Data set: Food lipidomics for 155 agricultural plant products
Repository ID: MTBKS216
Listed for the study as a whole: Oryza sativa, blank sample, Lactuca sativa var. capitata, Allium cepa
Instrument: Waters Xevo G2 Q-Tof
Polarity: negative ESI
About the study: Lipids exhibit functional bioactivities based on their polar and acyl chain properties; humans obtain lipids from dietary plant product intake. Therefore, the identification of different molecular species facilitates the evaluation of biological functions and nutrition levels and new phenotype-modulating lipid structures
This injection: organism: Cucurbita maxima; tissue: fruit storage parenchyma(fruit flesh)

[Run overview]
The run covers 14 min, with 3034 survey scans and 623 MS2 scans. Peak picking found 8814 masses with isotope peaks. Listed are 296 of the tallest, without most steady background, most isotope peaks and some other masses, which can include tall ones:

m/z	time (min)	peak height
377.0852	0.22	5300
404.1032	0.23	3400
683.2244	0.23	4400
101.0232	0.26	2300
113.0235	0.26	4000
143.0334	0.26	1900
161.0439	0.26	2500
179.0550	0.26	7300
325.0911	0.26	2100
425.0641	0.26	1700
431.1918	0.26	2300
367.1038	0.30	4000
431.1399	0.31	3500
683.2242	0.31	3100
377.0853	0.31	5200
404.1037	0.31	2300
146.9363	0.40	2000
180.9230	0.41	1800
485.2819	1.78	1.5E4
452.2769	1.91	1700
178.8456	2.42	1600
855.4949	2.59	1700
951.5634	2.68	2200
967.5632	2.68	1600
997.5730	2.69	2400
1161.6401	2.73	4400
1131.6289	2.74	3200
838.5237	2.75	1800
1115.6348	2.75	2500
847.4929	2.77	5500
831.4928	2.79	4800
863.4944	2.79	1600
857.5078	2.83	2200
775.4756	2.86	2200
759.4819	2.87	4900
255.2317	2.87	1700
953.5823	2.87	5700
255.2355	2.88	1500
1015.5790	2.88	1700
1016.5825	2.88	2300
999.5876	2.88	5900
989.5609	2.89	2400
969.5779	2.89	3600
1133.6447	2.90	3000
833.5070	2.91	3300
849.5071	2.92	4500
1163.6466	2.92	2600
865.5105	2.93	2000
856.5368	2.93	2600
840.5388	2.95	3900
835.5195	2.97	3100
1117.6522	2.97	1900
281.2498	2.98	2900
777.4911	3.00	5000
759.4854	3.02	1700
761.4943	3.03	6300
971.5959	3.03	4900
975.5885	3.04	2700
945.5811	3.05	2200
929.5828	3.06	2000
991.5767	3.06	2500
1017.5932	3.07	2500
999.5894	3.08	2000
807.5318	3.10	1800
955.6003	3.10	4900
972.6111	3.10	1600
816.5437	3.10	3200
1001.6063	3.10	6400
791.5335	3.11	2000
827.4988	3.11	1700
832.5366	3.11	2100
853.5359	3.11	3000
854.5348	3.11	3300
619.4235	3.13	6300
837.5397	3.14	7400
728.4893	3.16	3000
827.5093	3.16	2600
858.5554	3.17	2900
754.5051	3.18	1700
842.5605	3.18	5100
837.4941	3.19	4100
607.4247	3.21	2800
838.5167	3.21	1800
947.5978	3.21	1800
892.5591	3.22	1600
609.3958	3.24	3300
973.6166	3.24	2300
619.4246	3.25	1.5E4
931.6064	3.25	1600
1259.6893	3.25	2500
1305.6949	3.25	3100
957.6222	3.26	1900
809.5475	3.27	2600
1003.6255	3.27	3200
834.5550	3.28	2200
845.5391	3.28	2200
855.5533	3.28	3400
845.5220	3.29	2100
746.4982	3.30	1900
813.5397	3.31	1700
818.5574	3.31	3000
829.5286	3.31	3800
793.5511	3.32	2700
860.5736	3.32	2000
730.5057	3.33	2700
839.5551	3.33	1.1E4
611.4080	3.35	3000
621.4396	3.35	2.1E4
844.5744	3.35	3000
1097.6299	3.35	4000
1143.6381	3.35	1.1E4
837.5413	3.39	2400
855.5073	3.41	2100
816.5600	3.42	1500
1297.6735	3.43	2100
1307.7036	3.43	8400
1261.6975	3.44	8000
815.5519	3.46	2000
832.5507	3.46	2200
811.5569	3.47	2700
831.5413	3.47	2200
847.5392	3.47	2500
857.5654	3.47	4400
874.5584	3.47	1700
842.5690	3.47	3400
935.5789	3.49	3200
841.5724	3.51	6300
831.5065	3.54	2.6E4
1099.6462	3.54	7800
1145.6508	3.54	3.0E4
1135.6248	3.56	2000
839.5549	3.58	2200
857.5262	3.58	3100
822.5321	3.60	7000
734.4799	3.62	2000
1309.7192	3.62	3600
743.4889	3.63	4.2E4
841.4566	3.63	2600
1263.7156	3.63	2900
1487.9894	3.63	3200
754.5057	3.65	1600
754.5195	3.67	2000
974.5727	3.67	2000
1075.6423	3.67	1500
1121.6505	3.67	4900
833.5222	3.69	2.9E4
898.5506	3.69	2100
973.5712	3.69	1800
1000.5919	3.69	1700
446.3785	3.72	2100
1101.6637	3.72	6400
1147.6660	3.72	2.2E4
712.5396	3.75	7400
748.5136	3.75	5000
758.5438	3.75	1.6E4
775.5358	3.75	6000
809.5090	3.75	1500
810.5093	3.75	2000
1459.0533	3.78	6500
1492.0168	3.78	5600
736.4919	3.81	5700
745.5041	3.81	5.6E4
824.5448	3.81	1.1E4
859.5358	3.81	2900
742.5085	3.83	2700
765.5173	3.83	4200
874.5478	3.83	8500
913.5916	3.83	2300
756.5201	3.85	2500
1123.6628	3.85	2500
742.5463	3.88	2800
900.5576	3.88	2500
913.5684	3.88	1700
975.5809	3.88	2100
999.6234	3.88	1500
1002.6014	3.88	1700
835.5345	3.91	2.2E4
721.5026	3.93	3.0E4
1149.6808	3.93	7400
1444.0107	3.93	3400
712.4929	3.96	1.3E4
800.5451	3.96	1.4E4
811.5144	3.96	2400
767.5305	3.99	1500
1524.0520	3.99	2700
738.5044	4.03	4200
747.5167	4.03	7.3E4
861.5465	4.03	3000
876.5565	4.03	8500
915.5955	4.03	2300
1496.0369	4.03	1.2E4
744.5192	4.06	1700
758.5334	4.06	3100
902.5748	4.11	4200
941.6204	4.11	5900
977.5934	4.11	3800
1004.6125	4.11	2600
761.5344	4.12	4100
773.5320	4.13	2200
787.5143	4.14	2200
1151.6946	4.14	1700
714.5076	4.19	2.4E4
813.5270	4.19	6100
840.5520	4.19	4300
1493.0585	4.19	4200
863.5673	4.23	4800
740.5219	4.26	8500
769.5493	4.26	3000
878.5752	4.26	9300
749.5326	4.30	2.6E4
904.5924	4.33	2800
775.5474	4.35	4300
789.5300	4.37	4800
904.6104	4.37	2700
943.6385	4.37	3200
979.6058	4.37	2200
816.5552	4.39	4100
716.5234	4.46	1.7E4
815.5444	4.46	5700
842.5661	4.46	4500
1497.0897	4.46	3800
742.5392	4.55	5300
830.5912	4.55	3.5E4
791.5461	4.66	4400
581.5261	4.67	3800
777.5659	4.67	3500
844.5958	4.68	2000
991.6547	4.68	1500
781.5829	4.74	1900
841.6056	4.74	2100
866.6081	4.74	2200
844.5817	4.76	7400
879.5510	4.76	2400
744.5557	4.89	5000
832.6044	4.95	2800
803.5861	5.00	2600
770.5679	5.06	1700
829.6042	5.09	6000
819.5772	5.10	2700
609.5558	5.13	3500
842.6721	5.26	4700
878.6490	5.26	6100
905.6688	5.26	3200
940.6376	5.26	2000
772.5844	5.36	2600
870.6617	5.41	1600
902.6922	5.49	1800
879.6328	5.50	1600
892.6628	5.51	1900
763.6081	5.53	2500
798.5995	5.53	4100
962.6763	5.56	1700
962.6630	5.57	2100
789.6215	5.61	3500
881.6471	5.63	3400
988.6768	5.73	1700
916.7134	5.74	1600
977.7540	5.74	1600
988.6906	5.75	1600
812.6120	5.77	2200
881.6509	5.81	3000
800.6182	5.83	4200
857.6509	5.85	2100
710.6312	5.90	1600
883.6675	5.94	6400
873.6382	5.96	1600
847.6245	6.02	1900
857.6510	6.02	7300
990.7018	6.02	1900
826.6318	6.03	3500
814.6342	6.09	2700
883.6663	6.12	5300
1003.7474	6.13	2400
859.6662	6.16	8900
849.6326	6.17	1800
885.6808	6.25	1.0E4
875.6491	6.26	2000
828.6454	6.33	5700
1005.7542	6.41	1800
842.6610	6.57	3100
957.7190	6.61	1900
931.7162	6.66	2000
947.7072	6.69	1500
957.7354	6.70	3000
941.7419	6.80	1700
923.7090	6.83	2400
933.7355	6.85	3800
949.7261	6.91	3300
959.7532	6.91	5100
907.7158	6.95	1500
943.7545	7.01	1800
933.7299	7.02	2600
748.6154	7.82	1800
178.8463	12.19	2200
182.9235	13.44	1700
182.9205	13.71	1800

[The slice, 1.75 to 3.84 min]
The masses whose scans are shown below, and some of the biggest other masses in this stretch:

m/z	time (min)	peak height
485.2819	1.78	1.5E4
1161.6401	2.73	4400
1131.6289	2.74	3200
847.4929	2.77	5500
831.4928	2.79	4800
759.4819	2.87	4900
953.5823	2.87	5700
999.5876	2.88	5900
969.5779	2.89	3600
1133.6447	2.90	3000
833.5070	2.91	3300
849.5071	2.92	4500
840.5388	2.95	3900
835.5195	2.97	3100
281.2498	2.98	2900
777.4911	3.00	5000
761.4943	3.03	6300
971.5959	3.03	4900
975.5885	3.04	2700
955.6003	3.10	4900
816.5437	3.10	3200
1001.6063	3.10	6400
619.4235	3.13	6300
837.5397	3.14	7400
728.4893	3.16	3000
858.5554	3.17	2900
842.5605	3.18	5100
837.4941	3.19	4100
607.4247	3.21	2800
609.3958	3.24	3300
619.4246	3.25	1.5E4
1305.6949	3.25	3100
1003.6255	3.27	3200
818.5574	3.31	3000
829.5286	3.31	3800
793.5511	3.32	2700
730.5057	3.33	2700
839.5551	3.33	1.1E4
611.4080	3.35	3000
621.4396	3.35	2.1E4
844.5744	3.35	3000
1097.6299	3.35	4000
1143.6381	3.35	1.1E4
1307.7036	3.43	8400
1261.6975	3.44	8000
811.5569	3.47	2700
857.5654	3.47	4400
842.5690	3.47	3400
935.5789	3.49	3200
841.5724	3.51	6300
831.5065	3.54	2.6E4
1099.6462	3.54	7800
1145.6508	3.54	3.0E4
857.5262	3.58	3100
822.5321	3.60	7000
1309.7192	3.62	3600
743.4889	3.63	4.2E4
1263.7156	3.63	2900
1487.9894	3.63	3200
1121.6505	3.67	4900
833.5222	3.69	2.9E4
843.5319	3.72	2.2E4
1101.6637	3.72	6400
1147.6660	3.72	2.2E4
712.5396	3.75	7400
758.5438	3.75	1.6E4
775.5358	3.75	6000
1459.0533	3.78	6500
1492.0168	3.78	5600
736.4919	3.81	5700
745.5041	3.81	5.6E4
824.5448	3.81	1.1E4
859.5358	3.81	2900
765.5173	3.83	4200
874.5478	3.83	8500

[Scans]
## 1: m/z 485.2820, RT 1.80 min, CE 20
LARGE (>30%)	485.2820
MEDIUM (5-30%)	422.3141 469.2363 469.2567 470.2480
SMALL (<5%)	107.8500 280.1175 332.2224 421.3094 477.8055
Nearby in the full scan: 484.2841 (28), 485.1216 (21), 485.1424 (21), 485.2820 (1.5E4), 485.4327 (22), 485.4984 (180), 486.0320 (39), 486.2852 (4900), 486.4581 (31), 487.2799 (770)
Ion formula probably C29H42O4P-. This scan alone may not settle the call.

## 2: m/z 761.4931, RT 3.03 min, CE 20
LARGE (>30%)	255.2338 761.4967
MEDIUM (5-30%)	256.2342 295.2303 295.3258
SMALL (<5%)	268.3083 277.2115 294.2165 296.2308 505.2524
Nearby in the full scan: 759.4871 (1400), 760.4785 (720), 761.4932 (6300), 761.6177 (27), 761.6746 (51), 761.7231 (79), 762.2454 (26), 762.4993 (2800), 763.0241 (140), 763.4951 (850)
Ion formula probably C40H74O11P-.
Assigned peaks: m/z 761.4967 C40H74O11P- (precursor); m/z 505.2524 C24H42O9P-; m/z 295.2303 C18H31O3-; m/z 255.2338 C16H31O2-

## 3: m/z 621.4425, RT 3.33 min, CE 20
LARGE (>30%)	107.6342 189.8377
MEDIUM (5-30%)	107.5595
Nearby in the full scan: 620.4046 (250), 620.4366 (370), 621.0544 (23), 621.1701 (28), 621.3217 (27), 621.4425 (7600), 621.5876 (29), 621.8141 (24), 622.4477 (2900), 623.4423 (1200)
Ion formula probably C36H61O8-. This scan alone may not settle the call. Much of the strong signal is not assigned to this ion.

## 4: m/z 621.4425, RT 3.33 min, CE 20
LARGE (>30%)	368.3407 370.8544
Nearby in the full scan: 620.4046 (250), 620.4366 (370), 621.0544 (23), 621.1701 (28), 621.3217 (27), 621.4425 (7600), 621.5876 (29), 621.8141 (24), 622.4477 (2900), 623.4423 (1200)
Ion formula probably C36H61O8-. This scan alone may not settle the call. Much of the strong signal is not assigned to this ion.

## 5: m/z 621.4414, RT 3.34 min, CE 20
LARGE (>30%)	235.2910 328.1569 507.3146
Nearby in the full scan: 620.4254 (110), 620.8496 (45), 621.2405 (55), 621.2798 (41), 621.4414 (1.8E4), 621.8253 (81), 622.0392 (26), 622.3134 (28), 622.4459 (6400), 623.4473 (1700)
Ion formula probably C36H61O8-. This scan alone may not settle the call. Much of the strong signal is not assigned to this ion.

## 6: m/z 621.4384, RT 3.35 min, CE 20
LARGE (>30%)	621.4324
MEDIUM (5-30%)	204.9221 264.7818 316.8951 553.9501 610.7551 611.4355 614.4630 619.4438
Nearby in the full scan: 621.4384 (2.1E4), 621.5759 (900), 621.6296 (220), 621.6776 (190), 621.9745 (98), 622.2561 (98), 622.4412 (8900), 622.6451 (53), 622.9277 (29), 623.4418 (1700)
Ion formula probably C36H61O8-. This scan alone may not settle the call.

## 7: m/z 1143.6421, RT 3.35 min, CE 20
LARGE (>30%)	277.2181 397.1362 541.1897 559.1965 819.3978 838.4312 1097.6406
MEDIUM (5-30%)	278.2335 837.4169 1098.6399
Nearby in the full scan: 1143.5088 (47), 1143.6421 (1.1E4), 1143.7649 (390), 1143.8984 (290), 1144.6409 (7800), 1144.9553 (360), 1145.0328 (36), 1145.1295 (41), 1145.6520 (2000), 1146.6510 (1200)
Losses from the precursor: CH2O2 to 1097.6406.

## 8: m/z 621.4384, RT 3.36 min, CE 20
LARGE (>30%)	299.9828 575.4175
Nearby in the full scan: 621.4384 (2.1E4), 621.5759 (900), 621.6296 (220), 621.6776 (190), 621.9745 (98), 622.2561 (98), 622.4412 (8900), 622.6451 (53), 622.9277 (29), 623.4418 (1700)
Ion formula probably C36H61O8-. This scan alone may not settle the call. Much of the strong signal is not assigned to this ion.

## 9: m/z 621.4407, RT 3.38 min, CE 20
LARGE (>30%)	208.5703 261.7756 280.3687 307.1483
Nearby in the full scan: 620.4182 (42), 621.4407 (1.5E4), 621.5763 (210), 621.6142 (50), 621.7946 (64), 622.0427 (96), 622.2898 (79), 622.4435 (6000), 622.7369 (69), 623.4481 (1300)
Ion formula probably C36H61O8-. This scan alone may not settle the call. Much of the strong signal is not assigned to this ion.

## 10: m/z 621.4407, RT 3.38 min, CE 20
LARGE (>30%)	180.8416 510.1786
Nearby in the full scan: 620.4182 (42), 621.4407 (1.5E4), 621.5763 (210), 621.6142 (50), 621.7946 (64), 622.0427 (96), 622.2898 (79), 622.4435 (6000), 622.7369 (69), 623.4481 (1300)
Ion formula probably C36H61O8-. This scan alone may not settle the call. Much of the strong signal is not assigned to this ion.

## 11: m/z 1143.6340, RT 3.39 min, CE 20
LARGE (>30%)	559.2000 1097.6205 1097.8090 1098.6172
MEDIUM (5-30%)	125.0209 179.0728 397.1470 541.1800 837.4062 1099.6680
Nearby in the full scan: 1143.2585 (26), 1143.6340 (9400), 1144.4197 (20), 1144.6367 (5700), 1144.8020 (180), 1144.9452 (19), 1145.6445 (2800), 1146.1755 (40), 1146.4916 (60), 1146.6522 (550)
Losses from the precursor: CH3NO to 1098.6172, CH2O2 to 1097.6205.

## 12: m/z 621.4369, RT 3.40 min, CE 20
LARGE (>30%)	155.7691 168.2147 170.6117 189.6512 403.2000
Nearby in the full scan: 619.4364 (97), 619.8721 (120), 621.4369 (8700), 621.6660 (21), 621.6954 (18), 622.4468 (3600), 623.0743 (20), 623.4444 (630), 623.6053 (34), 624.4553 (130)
Ion formula probably C36H61O8-. This scan alone may not settle the call. Much of the strong signal is not assigned to this ion.

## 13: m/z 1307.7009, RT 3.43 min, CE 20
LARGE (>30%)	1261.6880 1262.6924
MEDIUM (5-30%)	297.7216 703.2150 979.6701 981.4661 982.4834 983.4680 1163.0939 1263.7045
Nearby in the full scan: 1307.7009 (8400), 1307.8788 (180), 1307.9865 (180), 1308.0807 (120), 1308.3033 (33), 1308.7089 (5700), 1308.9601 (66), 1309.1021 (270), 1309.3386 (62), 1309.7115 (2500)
Losses from the precursor: CO2 to 1263.7045, CH2O2 to 1261.6880.

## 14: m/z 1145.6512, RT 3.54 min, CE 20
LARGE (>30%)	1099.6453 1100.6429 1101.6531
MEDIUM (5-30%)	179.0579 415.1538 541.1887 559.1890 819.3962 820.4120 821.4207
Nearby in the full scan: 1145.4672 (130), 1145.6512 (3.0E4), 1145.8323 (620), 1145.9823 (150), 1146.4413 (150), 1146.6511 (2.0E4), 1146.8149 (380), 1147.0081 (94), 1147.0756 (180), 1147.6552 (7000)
Losses from the precursor: CO2 to 1101.6531, CH2O2 to 1099.6453.

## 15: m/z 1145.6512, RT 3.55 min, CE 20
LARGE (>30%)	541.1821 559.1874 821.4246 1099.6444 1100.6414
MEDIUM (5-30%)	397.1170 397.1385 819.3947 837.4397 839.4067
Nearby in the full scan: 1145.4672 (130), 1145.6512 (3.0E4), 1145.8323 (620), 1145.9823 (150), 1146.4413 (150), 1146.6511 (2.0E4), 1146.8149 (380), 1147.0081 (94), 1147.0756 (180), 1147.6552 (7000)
Losses from the precursor: CH2O2 to 1099.6444.

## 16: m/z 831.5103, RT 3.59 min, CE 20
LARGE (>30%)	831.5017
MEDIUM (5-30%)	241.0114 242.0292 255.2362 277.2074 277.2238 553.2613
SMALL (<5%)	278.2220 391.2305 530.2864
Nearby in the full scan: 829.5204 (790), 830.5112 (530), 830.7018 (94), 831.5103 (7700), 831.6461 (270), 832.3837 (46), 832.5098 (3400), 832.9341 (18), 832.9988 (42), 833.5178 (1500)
Ion formula probably C43H76O13P-. (p = 0.85). Class: Glycerophospholipids.
Assigned peaks: m/z 831.5017 C43H76O13P- (precursor); m/z 241.0114 C6H10O8P-

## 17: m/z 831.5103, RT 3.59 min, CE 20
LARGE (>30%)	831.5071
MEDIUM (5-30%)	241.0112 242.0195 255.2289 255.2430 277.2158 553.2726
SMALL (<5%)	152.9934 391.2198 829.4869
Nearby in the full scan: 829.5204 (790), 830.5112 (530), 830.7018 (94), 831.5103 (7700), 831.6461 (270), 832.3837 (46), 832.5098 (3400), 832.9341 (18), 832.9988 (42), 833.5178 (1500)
Ion formula C43H76O13P-; adduct and structure open.

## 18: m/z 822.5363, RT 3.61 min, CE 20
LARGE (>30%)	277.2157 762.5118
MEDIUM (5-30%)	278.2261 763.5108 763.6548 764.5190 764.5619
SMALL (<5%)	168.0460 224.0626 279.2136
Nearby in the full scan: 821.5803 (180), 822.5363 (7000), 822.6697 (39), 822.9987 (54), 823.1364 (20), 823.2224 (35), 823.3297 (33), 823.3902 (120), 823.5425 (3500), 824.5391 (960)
A weak lead: PC 36:6, C44H76NO8P, [M+HCOO]-. (p = 0.61).
Assigned peaks: m/z 764.5190 C43H75NO8P- loss of C2H2O2; m/z 762.5118 C43H73NO8P- loss of C2H4O2; m/z 277.2157 C18H29O2-; m/z 168.0460 C11H6NO-

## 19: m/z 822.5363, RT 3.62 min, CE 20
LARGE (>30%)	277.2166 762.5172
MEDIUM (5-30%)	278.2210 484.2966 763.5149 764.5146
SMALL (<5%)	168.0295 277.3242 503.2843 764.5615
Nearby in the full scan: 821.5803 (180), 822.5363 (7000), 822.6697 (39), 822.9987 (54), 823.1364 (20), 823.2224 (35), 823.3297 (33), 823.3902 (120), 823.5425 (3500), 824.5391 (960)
A weak lead: PC 36:6, C44H76NO8P, [M+HCOO]-. (p = 0.61).
Assigned peaks: m/z 277.2166 C18H29O2-

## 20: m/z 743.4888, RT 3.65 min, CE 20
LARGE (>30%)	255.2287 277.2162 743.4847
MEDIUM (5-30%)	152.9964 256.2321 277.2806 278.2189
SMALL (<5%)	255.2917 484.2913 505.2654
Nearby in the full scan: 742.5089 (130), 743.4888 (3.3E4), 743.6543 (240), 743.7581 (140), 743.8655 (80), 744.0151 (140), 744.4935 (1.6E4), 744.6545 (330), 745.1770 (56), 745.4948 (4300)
Ion formula C40H72O10P-; adduct and structure open.

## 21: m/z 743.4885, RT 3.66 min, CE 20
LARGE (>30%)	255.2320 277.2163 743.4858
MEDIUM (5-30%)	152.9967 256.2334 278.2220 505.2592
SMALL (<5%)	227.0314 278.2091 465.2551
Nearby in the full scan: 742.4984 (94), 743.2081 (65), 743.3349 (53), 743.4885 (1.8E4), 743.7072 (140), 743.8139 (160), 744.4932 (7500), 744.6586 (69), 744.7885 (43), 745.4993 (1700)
Fragments are those of a phosphatidylglycerol (or its isomer BMP). Mass fits PG 16:0_18:3, C40H73O10P, as [M-H]-.
Assigned peaks: m/z 743.4858 C40H72O10P- (precursor); m/z 505.2592 C24H42O9P-; m/z 277.2163 C18H29O2-; m/z 255.2320 C16H31O2-; m/z 227.0314 C6H12O7P-; m/z 152.9967 C3H6O5P-

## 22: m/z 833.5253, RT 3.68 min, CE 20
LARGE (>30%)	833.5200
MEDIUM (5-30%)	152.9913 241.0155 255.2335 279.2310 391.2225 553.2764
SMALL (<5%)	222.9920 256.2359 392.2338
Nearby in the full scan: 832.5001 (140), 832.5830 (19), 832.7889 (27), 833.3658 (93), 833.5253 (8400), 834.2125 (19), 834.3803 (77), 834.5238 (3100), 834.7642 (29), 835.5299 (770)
C43H78O13P-; most likely C43H79O13P as [M-H]-. No structure assigned. (p = 0.95).
Assigned peaks: m/z 833.5200 C43H78O13P- (precursor); m/z 553.2764 C25H46O11P-; m/z 279.2310 C18H31O2-; m/z 255.2335 C16H31O2-

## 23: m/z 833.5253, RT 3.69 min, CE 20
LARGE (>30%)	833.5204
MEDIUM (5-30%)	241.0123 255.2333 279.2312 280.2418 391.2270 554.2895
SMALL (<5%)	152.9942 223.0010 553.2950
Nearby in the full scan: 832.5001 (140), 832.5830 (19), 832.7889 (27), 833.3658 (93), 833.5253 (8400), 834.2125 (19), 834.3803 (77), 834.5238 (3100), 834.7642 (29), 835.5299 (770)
C43H78O13P-; most likely C43H79O13P as [M-H]-. No structure assigned. (p = 0.97). Class: Glycerophospholipids.
Assigned peaks: m/z 833.5204 C43H78O13P- (precursor); m/z 553.2950 C22H50O13P-; m/z 279.2312 C18H31O2-; m/z 255.2333 C16H31O2-; m/z 223.0010 C6H8O7P-; m/z 152.9942 C3H6O5P-

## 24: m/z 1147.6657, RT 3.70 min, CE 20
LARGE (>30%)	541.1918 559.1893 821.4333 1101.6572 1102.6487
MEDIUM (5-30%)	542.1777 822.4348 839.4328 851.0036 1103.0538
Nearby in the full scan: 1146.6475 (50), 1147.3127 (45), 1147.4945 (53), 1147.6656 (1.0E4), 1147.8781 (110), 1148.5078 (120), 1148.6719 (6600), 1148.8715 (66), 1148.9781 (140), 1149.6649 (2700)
Losses from the precursor: CH3NO to 1102.6487, CH2O2 to 1101.6572.

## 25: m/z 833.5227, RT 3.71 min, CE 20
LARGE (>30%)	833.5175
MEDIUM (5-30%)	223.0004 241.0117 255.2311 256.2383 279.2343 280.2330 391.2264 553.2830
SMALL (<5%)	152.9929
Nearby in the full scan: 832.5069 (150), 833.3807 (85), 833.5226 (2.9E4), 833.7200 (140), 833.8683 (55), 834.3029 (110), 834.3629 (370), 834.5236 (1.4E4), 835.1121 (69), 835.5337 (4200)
[M-H]- of PI 16:0_18:2, C43H79O13P (rule-based lipid annotation).
Assigned peaks: m/z 833.5175 C43H78O13P- (precursor); m/z 279.2343 C18H31O2-; m/z 255.2311 C16H31O2-; m/z 223.0004 C6H8O7P-

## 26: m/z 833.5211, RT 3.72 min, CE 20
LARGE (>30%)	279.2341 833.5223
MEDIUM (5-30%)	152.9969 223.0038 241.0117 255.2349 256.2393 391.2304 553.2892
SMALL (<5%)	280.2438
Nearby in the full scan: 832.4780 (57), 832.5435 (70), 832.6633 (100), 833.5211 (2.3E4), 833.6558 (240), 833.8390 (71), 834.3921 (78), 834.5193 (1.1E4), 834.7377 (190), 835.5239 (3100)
[M-H]- of PI 16:0_18:2, C43H79O13P (rule-based lipid annotation).
Assigned peaks: m/z 833.5223 C43H78O13P- (precursor); m/z 279.2341 C18H31O2-; m/z 255.2349 C16H31O2-; m/z 152.9969 C3H6O5P-

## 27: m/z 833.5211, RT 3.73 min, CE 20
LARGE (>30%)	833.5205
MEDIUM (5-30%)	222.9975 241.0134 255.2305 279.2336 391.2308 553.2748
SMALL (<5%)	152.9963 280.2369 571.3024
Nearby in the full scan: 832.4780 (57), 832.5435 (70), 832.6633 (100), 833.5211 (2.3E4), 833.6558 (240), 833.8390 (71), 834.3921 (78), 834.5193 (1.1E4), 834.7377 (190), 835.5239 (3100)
Fragments are those of a phosphatidylinositol. Mass fits PI 16:0_18:2, C43H79O13P, as [M-H]-.
Assigned peaks: m/z 833.5205 C43H78O13P- (precursor); m/z 571.3024 C29H48O9P-; m/z 553.2748 C25H46O11P-; m/z 279.2336 C18H31O2-; m/z 255.2305 C16H31O2-; m/z 152.9963 C3H6O5P-

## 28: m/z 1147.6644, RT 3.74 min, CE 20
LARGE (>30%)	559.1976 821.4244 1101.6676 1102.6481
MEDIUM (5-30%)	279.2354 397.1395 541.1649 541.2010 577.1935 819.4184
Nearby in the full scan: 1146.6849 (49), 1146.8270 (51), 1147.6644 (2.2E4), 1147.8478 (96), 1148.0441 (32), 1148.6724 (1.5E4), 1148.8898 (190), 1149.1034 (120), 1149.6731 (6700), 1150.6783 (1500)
Losses from the precursor: CH3NO to 1102.6481, CH2O2 to 1101.6676.

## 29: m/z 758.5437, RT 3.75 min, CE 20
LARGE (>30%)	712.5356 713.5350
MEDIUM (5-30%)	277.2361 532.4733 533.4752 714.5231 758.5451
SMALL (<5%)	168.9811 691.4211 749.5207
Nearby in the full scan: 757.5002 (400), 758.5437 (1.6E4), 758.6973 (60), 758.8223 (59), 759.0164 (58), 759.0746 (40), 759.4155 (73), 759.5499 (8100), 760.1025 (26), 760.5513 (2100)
Ion formula C41H76NO11-; adduct and structure open. This scan alone may not settle the call. (p = 0.96).
Assigned peaks: m/z 758.5451 C41H76NO11- (precursor); m/z 714.5231 C39H72NO10- loss of C2H4O; m/z 712.5356 C40H74NO9- loss of CH2O2; m/z 532.4733 C34H62NO3-; m/z 277.2361 C15H33O4-

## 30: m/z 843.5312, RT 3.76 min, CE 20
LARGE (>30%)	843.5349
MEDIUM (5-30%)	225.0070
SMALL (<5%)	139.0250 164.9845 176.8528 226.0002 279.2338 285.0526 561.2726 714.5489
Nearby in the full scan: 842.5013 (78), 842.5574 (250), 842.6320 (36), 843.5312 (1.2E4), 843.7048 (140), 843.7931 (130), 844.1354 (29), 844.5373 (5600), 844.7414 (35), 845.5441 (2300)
Fragments are those of a sulfoquinovosyldiacylglycerol. Mass fits SQDG 36:3, C45H80O12S, as [M-H]-.
Assigned peaks: m/z 843.5349 C45H79O12S- (precursor); m/z 561.2726 C27H45O10S-; m/z 279.2338 C18H31O2-; m/z 225.0070 C6H9O7S-; m/z 139.0250 C3H7O6-

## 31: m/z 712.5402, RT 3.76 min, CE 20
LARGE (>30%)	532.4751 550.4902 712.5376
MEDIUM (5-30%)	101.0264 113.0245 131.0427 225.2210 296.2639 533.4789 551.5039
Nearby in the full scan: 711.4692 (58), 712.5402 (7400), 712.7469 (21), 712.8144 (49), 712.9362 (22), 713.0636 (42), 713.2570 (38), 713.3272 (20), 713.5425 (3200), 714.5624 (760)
Comes out with scan 29, and the two masses fit one molecule, C40H75NO9, as [M+HCOO]- there and [M-H]- here. A weak lead: HexCer 34:2;O3, C40H75NO9, [M-H]-. (p = 0.52).
Assigned peaks: m/z 712.5376 C40H74NO9- (precursor); m/z 551.5039 C35H67O4-; m/z 550.4902 C34H64NO4-; m/z 532.4751 C34H62NO3-; m/z 225.2210 C15H29O-; m/z 113.0245 C5H5O3-

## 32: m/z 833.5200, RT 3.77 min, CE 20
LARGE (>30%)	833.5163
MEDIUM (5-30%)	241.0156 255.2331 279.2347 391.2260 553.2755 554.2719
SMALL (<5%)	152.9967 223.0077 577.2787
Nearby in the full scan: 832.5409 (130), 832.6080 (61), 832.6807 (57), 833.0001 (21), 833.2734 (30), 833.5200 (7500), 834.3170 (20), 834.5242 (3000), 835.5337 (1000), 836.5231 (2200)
Ion formula C43H78O13P-; adduct and structure open. (p = 1.00). Class: Glycerophospholipids.
Assigned peaks: m/z 833.5163 C43H78O13P- (precursor); m/z 577.2787 C27H46O11P-; m/z 553.2755 C25H46O11P-; m/z 279.2347 C18H31O2-; m/z 255.2331 C16H31O2-; m/z 223.0077 C6H7O9-; m/z 152.9967 C3H6O5P-

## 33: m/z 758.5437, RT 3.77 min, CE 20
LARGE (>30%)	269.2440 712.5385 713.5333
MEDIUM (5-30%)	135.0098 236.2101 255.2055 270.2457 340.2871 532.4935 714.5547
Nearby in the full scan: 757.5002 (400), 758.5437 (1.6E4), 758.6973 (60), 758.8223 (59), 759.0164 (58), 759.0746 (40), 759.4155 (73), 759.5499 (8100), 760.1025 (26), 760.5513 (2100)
Appears at about the same time as scan 31, and together they fit one molecule, C40H75NO9, as [M-H]- there and [M+HCOO]- here. The ion is then C41H76NO11-.
Assigned peaks: m/z 714.5547 C40H76NO9- loss of CO2; m/z 712.5385 C40H74NO9- loss of CH2O2; m/z 340.2871 C20H38NO3-

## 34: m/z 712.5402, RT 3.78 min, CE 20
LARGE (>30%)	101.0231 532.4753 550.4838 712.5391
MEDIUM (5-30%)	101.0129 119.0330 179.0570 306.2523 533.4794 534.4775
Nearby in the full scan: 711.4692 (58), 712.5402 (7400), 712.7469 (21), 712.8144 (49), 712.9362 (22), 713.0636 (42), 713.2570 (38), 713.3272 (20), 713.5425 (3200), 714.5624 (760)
Elutes with scan 29, and together they fit one molecule, C40H75NO9, as [M+HCOO]- there and [M-H]- here. That would make the ion C40H74NO9-.
Assigned peaks: m/z 712.5391 C40H74NO9- (precursor); m/z 550.4838 C34H64NO4-; m/z 534.4775 C30H64NO6-; m/z 532.4753 C34H62NO3-; m/z 179.0570 C6H11O6-; m/z 101.0231 C4H5O3-

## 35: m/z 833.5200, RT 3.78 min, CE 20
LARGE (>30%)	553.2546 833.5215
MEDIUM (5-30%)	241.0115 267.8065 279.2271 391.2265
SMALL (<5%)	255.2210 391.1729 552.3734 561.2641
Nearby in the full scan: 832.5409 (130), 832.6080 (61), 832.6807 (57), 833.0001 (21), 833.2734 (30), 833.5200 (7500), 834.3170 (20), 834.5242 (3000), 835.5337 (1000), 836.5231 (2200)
Ion formula probably C43H78O13P-.

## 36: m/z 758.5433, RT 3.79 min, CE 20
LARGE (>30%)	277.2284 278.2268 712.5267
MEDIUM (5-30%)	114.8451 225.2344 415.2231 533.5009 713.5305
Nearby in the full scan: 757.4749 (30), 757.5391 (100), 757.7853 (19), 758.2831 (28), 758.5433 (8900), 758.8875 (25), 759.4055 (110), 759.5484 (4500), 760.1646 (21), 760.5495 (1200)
Appears at about the same time as scan 31, and the two masses fit one molecule, C40H75NO9, as [M-H]- there and [M+HCOO]- here. That would make the ion C41H76NO11-.

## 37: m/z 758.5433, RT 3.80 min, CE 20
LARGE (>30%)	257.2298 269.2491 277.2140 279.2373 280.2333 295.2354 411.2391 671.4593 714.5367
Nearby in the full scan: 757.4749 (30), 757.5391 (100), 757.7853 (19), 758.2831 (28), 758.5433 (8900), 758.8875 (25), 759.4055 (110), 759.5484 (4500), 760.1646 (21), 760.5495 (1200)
Elutes with scan 31, and together they fit one molecule, C40H75NO9, as [M-H]- there and [M+HCOO]- here. The ion is then C41H76NO11-.

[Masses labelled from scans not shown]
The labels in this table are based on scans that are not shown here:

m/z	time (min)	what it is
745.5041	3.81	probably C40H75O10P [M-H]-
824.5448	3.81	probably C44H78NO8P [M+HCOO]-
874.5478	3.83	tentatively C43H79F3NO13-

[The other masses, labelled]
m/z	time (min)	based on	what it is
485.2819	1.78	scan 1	tentatively C29H42O4P-
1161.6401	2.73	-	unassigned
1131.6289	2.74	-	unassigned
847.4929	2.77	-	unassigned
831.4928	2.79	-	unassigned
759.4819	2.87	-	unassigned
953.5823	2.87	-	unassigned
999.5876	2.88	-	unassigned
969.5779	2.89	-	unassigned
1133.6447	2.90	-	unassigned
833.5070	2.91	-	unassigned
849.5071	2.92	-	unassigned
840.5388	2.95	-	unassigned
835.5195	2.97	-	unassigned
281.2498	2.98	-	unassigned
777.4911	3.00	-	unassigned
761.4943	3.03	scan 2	tentatively C40H74O11P-
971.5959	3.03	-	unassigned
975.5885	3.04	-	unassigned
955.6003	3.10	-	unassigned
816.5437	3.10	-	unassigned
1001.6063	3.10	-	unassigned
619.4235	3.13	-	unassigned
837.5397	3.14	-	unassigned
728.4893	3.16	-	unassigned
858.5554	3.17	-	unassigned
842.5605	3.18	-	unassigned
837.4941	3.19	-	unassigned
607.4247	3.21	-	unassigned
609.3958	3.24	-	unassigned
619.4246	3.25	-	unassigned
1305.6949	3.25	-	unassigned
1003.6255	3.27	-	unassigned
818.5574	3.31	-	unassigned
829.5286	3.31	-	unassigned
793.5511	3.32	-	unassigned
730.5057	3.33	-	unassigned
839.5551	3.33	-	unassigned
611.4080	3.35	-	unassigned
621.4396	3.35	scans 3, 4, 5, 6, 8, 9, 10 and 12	tentatively C36H61O8- (the spectrum may be mixed)
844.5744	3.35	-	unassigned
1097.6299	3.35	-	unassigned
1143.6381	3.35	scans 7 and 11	unassigned
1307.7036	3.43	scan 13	unassigned
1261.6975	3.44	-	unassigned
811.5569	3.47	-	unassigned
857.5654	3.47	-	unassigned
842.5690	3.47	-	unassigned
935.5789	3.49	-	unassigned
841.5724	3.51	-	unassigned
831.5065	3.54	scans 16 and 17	tentatively C43H76O13P-
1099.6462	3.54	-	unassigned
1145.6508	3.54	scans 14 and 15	unassigned
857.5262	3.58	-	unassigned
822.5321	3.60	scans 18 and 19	tentatively PC 36:6, C44H76NO8P [M+HCOO]-
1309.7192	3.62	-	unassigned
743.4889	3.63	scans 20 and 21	PG 16:0_18:3 or its isomer BMP, C40H73O10P [M-H]-
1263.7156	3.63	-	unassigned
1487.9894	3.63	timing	probably [2M-H]- of the molecule that gives 743.4889 (PG 16:0_18:3 or its isomer BMP)
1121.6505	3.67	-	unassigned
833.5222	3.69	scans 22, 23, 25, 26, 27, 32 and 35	PI 16:0_18:2, C43H79O13P [M-H]-
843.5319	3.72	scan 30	SQDG 36:3, C45H80O12S [M-H]-
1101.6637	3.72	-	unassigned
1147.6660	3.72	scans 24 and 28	unassigned
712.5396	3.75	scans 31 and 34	tentatively HexCer 34:2;O3, C40H75NO9 [M-H]-
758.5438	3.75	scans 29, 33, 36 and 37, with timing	probably [M+HCOO]- of the molecule that gives 712.5396 (tentatively HexCer 34:2;O3)
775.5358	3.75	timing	probably [M+NO3]- of the molecule that gives 712.5396 (tentatively HexCer 34:2;O3)
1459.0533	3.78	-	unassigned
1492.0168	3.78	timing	probably [2M-H]- of the molecule that gives 745.5041 (C40H75O10P)
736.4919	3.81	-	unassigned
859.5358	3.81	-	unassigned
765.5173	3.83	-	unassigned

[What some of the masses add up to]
- At 3.63 min, 2 masses probably come from one molecule, PG 16:0_18:3 or its isomer BMP (C40H73O10P): 743.4889 [M-H]- and 1487.9894 [2M-H]-.
- At 3.75 min, 3 masses probably come from one molecule, tentatively HexCer 34:2;O3 (C40H75NO9): 712.5396 [M-H]-, 758.5438 [M+HCOO]- and 775.5358 [M+NO3]-.
- At 3.81 min, 2 masses probably come from one molecule, C40H75O10P: 745.5041 [M-H]- and 1492.0168 [2M-H]-.